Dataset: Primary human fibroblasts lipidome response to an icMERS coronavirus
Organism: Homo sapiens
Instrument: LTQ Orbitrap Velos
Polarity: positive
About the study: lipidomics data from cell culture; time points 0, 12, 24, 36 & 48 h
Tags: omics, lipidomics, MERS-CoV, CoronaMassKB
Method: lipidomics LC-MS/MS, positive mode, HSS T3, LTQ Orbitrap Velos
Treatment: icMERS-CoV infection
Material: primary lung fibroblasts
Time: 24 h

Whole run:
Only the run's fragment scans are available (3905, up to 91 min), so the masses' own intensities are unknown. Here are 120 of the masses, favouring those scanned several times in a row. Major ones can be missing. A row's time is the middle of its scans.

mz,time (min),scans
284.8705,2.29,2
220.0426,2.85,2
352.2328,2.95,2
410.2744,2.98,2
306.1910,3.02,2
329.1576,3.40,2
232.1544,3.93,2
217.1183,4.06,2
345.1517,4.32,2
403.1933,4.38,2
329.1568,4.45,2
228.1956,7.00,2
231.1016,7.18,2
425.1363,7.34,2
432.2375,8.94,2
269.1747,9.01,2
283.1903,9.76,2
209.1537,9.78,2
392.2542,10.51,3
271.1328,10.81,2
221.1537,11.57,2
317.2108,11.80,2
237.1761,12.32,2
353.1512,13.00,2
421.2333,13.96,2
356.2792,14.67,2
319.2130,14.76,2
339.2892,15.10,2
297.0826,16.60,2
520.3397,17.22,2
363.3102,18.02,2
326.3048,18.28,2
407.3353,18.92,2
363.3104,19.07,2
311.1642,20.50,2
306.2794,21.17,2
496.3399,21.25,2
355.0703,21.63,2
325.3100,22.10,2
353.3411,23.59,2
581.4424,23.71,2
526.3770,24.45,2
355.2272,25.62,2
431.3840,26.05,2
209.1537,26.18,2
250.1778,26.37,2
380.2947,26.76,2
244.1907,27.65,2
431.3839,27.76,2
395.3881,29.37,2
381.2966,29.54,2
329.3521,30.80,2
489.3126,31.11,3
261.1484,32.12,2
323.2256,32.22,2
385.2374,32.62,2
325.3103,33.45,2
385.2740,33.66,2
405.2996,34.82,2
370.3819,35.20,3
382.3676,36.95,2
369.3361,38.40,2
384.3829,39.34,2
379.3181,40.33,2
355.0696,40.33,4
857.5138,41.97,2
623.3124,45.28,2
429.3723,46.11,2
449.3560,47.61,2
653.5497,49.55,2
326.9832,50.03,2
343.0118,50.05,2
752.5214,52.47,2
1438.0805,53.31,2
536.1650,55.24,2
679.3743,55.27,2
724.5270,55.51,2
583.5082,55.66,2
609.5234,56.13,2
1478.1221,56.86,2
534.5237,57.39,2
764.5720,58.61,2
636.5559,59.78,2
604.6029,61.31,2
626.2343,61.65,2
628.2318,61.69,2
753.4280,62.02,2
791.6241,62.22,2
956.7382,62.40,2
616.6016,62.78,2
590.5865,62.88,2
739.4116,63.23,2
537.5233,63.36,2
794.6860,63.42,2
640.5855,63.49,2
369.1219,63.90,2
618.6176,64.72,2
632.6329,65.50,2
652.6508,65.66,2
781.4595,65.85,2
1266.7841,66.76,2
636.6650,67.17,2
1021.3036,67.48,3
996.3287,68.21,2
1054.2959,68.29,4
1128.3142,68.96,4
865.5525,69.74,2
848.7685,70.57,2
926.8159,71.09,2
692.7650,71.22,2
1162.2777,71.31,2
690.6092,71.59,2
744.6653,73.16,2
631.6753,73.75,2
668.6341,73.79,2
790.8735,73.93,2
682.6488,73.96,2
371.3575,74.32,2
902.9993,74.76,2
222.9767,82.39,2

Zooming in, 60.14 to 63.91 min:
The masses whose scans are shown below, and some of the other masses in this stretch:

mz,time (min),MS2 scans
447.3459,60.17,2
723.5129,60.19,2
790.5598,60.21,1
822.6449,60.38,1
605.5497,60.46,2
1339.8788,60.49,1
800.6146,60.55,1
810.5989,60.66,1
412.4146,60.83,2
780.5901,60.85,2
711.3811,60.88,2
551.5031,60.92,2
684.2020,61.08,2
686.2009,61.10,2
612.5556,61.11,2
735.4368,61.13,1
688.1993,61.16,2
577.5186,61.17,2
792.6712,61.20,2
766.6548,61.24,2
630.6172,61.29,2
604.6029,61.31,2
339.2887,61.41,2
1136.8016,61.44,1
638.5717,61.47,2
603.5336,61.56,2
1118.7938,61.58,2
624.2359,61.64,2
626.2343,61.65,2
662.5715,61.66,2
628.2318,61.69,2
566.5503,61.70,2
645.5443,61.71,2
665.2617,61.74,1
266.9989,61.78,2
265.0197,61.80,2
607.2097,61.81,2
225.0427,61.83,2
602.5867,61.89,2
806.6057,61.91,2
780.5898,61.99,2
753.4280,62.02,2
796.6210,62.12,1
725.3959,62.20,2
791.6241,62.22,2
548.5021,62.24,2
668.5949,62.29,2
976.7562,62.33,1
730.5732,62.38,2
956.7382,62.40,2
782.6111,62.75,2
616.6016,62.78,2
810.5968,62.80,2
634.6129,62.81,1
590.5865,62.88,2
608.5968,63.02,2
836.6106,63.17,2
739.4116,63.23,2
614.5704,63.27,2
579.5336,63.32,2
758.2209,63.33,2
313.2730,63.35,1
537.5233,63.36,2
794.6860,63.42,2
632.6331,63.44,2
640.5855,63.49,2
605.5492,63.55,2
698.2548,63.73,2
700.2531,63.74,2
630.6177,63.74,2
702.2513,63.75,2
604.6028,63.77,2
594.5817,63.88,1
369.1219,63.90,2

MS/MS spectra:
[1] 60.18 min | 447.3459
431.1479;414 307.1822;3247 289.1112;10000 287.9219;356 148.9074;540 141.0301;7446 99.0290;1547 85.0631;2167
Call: Best ion formula, uncertain: C28H47O4+. This scan alone may not settle the call. Some main peaks are unassigned, so the spectrum may be mixed.

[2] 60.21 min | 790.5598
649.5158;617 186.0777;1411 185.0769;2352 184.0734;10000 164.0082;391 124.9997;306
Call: Tentatively the lipid PS 36:1 (C42H80NO10P, [M+H]+). The call may need more than this one scan.
Assigned peaks: m/z 649.5158 C36H74O7P+; m/z 184.0734 C5H15NO4P+

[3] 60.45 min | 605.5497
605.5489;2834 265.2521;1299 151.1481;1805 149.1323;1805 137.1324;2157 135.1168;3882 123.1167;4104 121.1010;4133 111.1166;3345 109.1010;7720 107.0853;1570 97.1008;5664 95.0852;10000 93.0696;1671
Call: Ion C39H73O4+, likely [M+H-H2O]+ of C39H74O5; structure open. Likely class: Glycerolipids.
Assigned peaks: m/z 605.5489 C39H73O4+ precursor; m/z 265.2521 C18H33O+; m/z 151.1481 C11H19+; m/z 149.1323 C11H17+; m/z 137.1324 C10H17+; m/z 135.1168 C10H15+; m/z 123.1167 C9H15+; m/z 121.1010 C9H13+; m/z 111.1166 C8H15+; m/z 109.1010 C8H13+; m/z 107.0853 C8H11+; m/z 97.1008 C7H13+; m/z 95.0852 C7H11+; m/z 93.0696 C7H9+

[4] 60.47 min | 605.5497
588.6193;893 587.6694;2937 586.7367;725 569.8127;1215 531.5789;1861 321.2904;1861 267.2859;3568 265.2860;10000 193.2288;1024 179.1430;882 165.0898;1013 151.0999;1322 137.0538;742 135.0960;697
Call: The ion is C39H73O4+. This scan alone may not settle the call.

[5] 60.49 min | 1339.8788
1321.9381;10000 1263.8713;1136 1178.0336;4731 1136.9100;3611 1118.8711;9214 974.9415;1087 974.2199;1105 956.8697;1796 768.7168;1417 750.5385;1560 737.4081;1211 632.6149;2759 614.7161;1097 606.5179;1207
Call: Best ion formula, uncertain: C68H127N2O23+. This ion alone may not settle the call. Some main peaks are unassigned, so the spectrum may be mixed.

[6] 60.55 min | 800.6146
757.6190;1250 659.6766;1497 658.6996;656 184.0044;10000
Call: Best ion formula, uncertain: C45H87NO8P+. This scan alone may not settle the call.

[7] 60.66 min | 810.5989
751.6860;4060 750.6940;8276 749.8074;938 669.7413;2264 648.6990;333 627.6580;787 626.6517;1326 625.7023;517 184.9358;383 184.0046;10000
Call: Best ion formula, uncertain: C46H85NO8P+. This scan alone may not settle the call. Some main peaks are unassigned, so the spectrum may be mixed.

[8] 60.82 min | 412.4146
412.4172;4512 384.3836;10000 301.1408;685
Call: The ion is C26H54NO2+.
Assigned peaks: m/z 412.4172 C26H54NO2+ precursor; m/z 384.3836 C24H50NO2+ (C2H4 lost)

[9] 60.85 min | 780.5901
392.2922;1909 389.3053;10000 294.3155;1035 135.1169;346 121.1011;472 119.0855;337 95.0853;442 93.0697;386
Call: The ion is C45H83NO7P+. Likely class: Glycerophospholipids.
Assigned peaks: m/z 392.2922 C20H43NO4P+; m/z 389.3053 C25H41O3+; m/z 294.3155 C20H40N+; m/z 121.1011 C9H13+; m/z 95.0853 C7H11+

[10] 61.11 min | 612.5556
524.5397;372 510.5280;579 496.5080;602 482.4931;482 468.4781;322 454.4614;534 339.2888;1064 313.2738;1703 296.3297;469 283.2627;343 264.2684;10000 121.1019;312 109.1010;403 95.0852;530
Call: The ion is C37H74NO5+. Likely class: Glycerolipids.
Assigned peaks: m/z 496.5080 C32H66NO2+; m/z 482.4931 C31H64NO2+; m/z 454.4614 C29H60NO2+; m/z 339.2888 C21H39O3+; m/z 313.2738 C19H37O3+; m/z 264.2684 C18H34N+; m/z 109.1010 C8H13+; m/z 95.0852 C7H11+

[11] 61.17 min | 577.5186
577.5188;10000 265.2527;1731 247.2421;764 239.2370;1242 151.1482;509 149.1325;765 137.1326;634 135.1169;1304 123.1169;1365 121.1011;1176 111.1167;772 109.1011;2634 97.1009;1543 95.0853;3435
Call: The ion is C37H69O4+. Likely class: Glycerolipids.
Assigned peaks: m/z 577.5188 C37H69O4+ precursor; m/z 265.2527 C18H33O+; m/z 247.2421 C18H31+; m/z 239.2370 C16H31O+; m/z 151.1482 C11H19+; m/z 149.1325 C11H17+; m/z 137.1326 C10H17+; m/z 135.1169 C10H15+; m/z 123.1169 C9H15+; m/z 121.1011 C9H13+; m/z 111.1167 C8H15+; m/z 109.1011 C8H13+; m/z 97.1009 C7H13+; m/z 95.0853 C7H11+

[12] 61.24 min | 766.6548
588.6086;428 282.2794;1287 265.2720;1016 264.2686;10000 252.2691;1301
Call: Ion C46H88NO7+, likely [M+H-H2O]+ of C46H89NO8; structure open. Likely class: Sphingolipids.
Assigned peaks: m/z 588.6086 C40H78NO+; m/z 282.2794 C18H36NO+; m/z 264.2686 C18H34N+; m/z 252.2691 C17H34N+

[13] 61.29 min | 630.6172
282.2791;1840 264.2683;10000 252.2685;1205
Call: Level 3: Cer 18:1;O2/24:1 | C42H81NO3 | [M+H-H2O]+.
Assigned peaks: m/z 282.2791 C18H36NO+; m/z 264.2683 C18H34N+; m/z 252.2685 C17H34N+

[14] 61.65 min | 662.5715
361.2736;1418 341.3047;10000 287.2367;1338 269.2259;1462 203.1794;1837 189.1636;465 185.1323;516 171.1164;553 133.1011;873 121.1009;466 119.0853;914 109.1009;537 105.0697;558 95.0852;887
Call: Level 3: DG 18:0_20:4 | C41H72O5 | [M+NH4]+. Chain lengths come from the fragments; sn-positions and double-bond positions are open.
Assigned peaks: m/z 361.2736 C23H37O3+; m/z 341.3047 C21H41O3+; m/z 287.2367 C20H31O+; m/z 269.2259 C20H29+; m/z 203.1794 C15H23+; m/z 189.1636 C14H21+; m/z 185.1323 C14H17+; m/z 171.1164 C13H15+; m/z 133.1011 C10H13+; m/z 121.1009 C9H13+; m/z 119.0853 C9H11+; m/z 109.1009 C8H13+; m/z 105.0697 C8H9+; m/z 95.0852 C7H11+

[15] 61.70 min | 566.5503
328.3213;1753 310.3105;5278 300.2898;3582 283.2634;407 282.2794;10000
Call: Ion C36H72NO3+, likely [M+H]+ of C36H71NO3; structure open. Likely class: Fatty Acyls.
Structure candidates for C36H71NO3 [M+H]+, most likely first: N-hexadecanoyl-N-(2-hydroxyethyl)octadecanamide, CCCCCCCCCCCCCCCCCC(=O)N(CCO)C(=O)CCCCCCCCCCCCCCC: 0.06; CCCCCCCCCCCCCCCCCC(=O)NCCOC(=O)CCCCCCCCCCCCCCC (in silico): 0.03; CCCCCCCCCCCCCCCCCC(=O)OCCNC(=O)CCCCCCCCCCCCCCC (in silico): 0.03; not listed: 0.88
Assigned peaks: m/z 328.3213 C20H42NO2+; m/z 310.3105 C20H40NO+; m/z 300.2898 C18H38NO2+; m/z 283.2634 C18H35O2+; m/z 282.2794 C18H36NO+

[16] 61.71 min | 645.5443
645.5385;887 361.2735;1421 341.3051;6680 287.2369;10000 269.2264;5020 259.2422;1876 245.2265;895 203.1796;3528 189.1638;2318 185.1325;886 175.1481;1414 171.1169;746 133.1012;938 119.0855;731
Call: Comes out with scan 14, and the two masses fit one molecule, C41H72O5, as [M+NH4]+ there and [M+H]+ here. So this ion is probably C41H73O5+.
Assigned peaks: m/z 645.5385 C41H73O5+ precursor; m/z 361.2735 C23H37O3+; m/z 341.3051 C21H41O3+; m/z 287.2369 C20H31O+; m/z 269.2264 C20H29+; m/z 259.2422 C19H31+; m/z 245.2265 C18H29+; m/z 203.1796 C15H23+; m/z 189.1638 C14H21+; m/z 185.1325 C14H17+; m/z 175.1481 C13H19+; m/z 171.1169 C13H15+; m/z 133.1012 C10H13+; m/z 119.0855 C9H11+

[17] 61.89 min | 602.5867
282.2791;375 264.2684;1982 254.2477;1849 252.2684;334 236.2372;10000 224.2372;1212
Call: The ion is C40H76NO2+. Likely class: Sphingolipids.
Assigned peaks: m/z 264.2684 C18H34N+; m/z 254.2477 C16H32NO+; m/z 236.2372 C16H30N+; m/z 224.2372 C15H30N+

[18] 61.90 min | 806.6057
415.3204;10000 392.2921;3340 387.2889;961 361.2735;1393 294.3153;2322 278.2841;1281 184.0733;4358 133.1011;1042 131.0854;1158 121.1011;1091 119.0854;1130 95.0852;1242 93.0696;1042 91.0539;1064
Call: The ion is C47H85NO7P+. Likely class: Glycerophospholipids.
Assigned peaks: m/z 415.3204 C27H43O3+; m/z 392.2921 C20H43NO4P+; m/z 387.2889 C25H39O3+; m/z 361.2735 C23H37O3+; m/z 294.3153 C20H40N+; m/z 278.2841 C19H36N+; m/z 184.0733 C5H15NO4P+; m/z 133.1011 C10H13+; m/z 131.0854 C10H11+; m/z 121.1011 C9H13+; m/z 119.0854 C9H11+; m/z 95.0852 C7H11+; m/z 93.0696 C7H9+; m/z 91.0539 C7H7+

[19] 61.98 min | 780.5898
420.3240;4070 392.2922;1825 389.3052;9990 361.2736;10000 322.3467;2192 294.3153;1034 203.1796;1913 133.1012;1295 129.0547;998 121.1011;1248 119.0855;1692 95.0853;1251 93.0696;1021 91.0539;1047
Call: The ion is C45H83NO7P+. Likely class: Glycerophospholipids.
Assigned peaks: m/z 420.3240 C22H47NO4P+; m/z 392.2922 C20H43NO4P+; m/z 389.3052 C25H41O3+; m/z 361.2736 C23H37O3+; m/z 322.3467 C22H44N+; m/z 294.3153 C20H40N+; m/z 203.1796 C15H23+; m/z 133.1012 C10H13+; m/z 129.0547 C6H9O3+; m/z 121.1011 C9H13+; m/z 119.0855 C9H11+; m/z 95.0853 C7H11+; m/z 93.0696 C7H9+; m/z 91.0539 C7H7+

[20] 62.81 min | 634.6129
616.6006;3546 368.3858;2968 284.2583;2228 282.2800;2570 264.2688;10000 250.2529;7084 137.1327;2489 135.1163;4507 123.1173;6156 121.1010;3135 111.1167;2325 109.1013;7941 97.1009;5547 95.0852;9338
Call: [M+H]+ of Cer 41:2;O2, C41H79NO3 (rule-based lipid annotation).
Assigned peaks: m/z 616.6006 C41H78NO2+ (H2O lost); m/z 284.2583 C17H34NO2+; m/z 282.2800 C18H36NO+; m/z 264.2688 C18H34N+; m/z 250.2529 C17H32N+; m/z 137.1327 C10H17+; m/z 135.1163 C10H15+; m/z 123.1173 C9H15+; m/z 121.1010 C9H13+; m/z 111.1167 C8H15+; m/z 109.1013 C8H13+; m/z 97.1009 C7H13+; m/z 95.0852 C7H11+

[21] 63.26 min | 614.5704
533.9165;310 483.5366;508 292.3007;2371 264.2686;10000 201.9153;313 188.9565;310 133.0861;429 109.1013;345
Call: Best ion formula, uncertain: C37H76NO5+. Likely class: Glycerolipids. This scan alone may not settle the call.
Assigned peaks: m/z 292.3007 C20H38N+; m/z 264.2686 C18H34N+

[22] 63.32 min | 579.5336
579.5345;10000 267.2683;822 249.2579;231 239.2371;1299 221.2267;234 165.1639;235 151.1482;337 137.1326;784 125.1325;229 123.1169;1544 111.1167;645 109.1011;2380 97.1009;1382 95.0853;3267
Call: Best ion formula, uncertain: C37H71O4+.
Assigned peaks: m/z 579.5345 C37H71O4+ precursor; m/z 267.2683 C18H35O+; m/z 249.2579 C18H33+; m/z 239.2371 C16H31O+; m/z 221.2267 C16H29+; m/z 165.1639 C12H21+; m/z 151.1482 C11H19+; m/z 137.1326 C10H17+; m/z 125.1325 C9H17+; m/z 123.1169 C9H15+; m/z 111.1167 C8H15+; m/z 109.1011 C8H13+; m/z 97.1009 C7H13+; m/z 95.0853 C7H11+

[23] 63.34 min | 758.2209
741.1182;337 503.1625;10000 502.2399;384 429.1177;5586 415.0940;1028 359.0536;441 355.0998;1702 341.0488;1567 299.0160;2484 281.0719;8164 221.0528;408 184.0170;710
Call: Likely siloxane background ion. This scan alone may not settle the call.

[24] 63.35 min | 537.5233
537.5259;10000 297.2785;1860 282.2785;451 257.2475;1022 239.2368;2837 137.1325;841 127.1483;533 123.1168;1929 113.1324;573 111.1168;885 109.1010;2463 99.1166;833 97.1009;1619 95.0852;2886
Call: Tentative formulas, best first: C35H69O3+, score 0.87. The first would be C35H68O3 as [M+H]+. Under C35H69O3+: assigned ions: 297.2785 C19H37O2+, 257.2475 C16H33O2+, 239.2368 C16H31O+, 137.1325 C10H17+, 127.1483 C9H19+, 123.1168 C9H15+, 113.1324 C8H17+, 111.1168 C8H15+, 109.1010 C8H13+, 99.1166 C7H15+, 97.1009 C7H13+, 95.0852 C7H11+.

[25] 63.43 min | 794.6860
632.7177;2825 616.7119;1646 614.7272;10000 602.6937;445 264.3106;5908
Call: The ion is C48H92NO7+. This scan alone may not settle the call. Some main peaks are unassigned, so the spectrum may be mixed.

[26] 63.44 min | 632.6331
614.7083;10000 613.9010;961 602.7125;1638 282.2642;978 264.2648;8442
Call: Best ion formula, uncertain: C42H82NO2+. Some main peaks are unassigned, so the spectrum may be mixed.

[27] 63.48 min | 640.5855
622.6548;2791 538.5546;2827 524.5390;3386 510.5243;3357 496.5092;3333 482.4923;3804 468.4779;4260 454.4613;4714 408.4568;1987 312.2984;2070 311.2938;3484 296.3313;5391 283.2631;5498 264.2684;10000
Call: The ion is C39H78NO5+.
Assigned peaks: m/z 538.5546 C35H72NO2+; m/z 524.5390 C34H70NO2+; m/z 510.5243 C33H68NO2+; m/z 496.5092 C32H66NO2+; m/z 482.4923 C31H64NO2+; m/z 468.4779 C30H62NO2+; m/z 454.4613 C29H60NO2+; m/z 408.4568 C28H58N+; m/z 311.2938 C20H39O2+; m/z 296.3313 C20H42N+; m/z 283.2631 C18H35O2+; m/z 264.2684 C18H34N+

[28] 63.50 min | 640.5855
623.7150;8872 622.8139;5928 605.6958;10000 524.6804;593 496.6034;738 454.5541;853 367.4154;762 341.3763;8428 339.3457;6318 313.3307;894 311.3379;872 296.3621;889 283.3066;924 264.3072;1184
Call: Best ion formula, uncertain: C39H78NO5+. This scan alone may not settle the call. Some main peaks are unassigned, so the spectrum may be mixed.

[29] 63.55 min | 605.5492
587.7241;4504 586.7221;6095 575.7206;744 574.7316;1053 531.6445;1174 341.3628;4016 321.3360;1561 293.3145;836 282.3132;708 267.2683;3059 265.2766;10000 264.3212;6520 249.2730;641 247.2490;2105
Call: Best ion formula, uncertain: C39H73O4+. This scan alone may not settle the call.

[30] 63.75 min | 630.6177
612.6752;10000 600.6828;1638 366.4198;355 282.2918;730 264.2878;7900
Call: The ion is C42H80NO2+. This scan alone may not settle the call. Some main peaks are unassigned, so the spectrum may be mixed.

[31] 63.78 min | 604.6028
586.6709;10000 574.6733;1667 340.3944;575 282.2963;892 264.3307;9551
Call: The ion is C40H78NO2+. This scan alone may not settle the call. Some main peaks are unassigned, so the spectrum may be mixed.

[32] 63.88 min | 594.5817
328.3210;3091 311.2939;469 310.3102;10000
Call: Ion C38H76NO3+, likely [M+H]+ of C38H75NO3; structure open. Likely class: Fatty Acyls.
Structure candidates for C38H75NO3 [M+H]+, most likely first: 2-(octadecanoylamino)ethyl octadecanoate, CCCCCCCCCCCCCCCCCC(=O)NCCOC(=O)CCCCCCCCCCCCCCCCC: 0.18; N-(2-hydroxyethyl)-N-octadecanoyloctadecanamide, CCCCCCCCCCCCCCCCCC(=O)N(CCO)C(=O)CCCCCCCCCCCCCCCCC: 0.03; not listed: 0.79
Assigned peaks: m/z 328.3210 C20H42NO2+; m/z 311.2939 C20H39O2+; m/z 310.3102 C20H40NO+

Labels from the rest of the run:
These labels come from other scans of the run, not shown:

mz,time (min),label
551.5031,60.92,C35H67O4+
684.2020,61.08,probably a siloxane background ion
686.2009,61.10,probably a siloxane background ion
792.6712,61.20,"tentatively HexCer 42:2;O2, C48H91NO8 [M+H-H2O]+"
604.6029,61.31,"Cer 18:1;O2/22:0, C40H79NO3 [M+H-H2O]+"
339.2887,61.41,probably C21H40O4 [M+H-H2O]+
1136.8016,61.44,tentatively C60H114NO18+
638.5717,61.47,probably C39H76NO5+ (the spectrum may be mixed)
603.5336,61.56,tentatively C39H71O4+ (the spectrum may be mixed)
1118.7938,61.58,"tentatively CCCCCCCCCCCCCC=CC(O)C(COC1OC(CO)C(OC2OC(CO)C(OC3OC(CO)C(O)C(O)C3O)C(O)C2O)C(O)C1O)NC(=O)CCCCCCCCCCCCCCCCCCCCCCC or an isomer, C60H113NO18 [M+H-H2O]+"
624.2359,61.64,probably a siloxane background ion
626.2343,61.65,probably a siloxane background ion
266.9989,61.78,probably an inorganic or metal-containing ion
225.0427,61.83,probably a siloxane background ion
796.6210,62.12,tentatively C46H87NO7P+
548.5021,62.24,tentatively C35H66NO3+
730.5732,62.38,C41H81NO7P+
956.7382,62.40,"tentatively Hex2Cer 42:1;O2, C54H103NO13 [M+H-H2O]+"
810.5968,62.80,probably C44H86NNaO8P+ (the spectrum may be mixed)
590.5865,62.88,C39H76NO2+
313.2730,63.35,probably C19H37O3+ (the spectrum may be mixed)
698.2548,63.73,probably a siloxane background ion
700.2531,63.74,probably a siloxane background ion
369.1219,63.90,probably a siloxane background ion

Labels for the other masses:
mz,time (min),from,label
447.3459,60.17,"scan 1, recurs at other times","tentatively C28H47O4+ (the spectrum may be mixed) (perhaps background, or a peak's tail)"
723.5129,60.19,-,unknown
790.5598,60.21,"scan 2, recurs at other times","tentatively PS 36:1, C42H80NO10P [M+H]+ (perhaps background, or a peak's tail)"
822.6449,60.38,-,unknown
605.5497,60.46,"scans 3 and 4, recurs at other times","probably C39H74O5 [M+H-H2O]+ (perhaps background, or a peak's tail)"
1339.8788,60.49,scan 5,tentatively C68H127N2O23+ (the spectrum may be mixed)
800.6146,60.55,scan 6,tentatively C45H87NO8P+
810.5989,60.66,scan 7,tentatively C46H85NO8P+ (the spectrum may be mixed)
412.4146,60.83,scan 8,C26H54NO2+
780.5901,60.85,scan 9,C45H83NO7P+
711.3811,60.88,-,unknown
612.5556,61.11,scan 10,C37H74NO5+
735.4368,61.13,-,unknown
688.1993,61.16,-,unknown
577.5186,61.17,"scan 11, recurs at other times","C37H69O4+ (perhaps background, or a peak's tail)"
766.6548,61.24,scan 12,probably C46H89NO8 [M+H-H2O]+
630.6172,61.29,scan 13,"Cer 18:1;O2/24:1, C42H81NO3 [M+H-H2O]+"
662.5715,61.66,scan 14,"DG 18:0_20:4, C41H72O5 [M+NH4]+"
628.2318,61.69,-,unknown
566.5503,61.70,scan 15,probably C36H71NO3 [M+H]+
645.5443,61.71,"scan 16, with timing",probably [M+H]+ of the molecule that gives 662.5715 (DG 18:0_20:4)
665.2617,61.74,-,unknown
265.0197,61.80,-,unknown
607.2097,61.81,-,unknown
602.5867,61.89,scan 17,C40H76NO2+
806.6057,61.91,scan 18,C47H85NO7P+
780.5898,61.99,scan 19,C45H83NO7P+
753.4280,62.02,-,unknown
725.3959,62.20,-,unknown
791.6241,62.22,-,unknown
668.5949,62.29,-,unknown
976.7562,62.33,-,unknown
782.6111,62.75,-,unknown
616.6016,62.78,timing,probably [M+H-H2O]+ of the molecule that gives 634.6129 (Cer 41:2;O2)
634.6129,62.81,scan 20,"Cer 41:2;O2, C41H79NO3 [M+H]+"
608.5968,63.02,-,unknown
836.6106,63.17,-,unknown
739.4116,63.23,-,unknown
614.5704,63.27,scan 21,tentatively C37H76NO5+
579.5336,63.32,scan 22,tentatively C37H71O4+
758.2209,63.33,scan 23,probably a siloxane background ion
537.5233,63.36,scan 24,unknown
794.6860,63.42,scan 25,probably C48H92NO7+ (the spectrum may be mixed)
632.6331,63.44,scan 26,tentatively C42H82NO2+ (the spectrum may be mixed)
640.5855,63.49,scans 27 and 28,C39H78NO5+
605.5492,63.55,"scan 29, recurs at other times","tentatively C39H73O4+ (perhaps background, or a peak's tail)"
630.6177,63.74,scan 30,probably C42H80NO2+ (the spectrum may be mixed)
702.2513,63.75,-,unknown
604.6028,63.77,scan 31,probably C40H78NO2+ (the spectrum may be mixed)
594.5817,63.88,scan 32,probably C38H75NO3 [M+H]+

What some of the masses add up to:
- At 61.66 min, 2 masses probably come from one molecule, DG 18:0_20:4 (C41H72O5): 662.5715 [M+NH4]+ and 645.5443 [M+H]+.
- At 62.81 min, 2 masses probably come from one molecule, Cer 41:2;O2 (C41H79NO3): 634.6129 [M+H]+ and 616.6016 [M+H-H2O]+.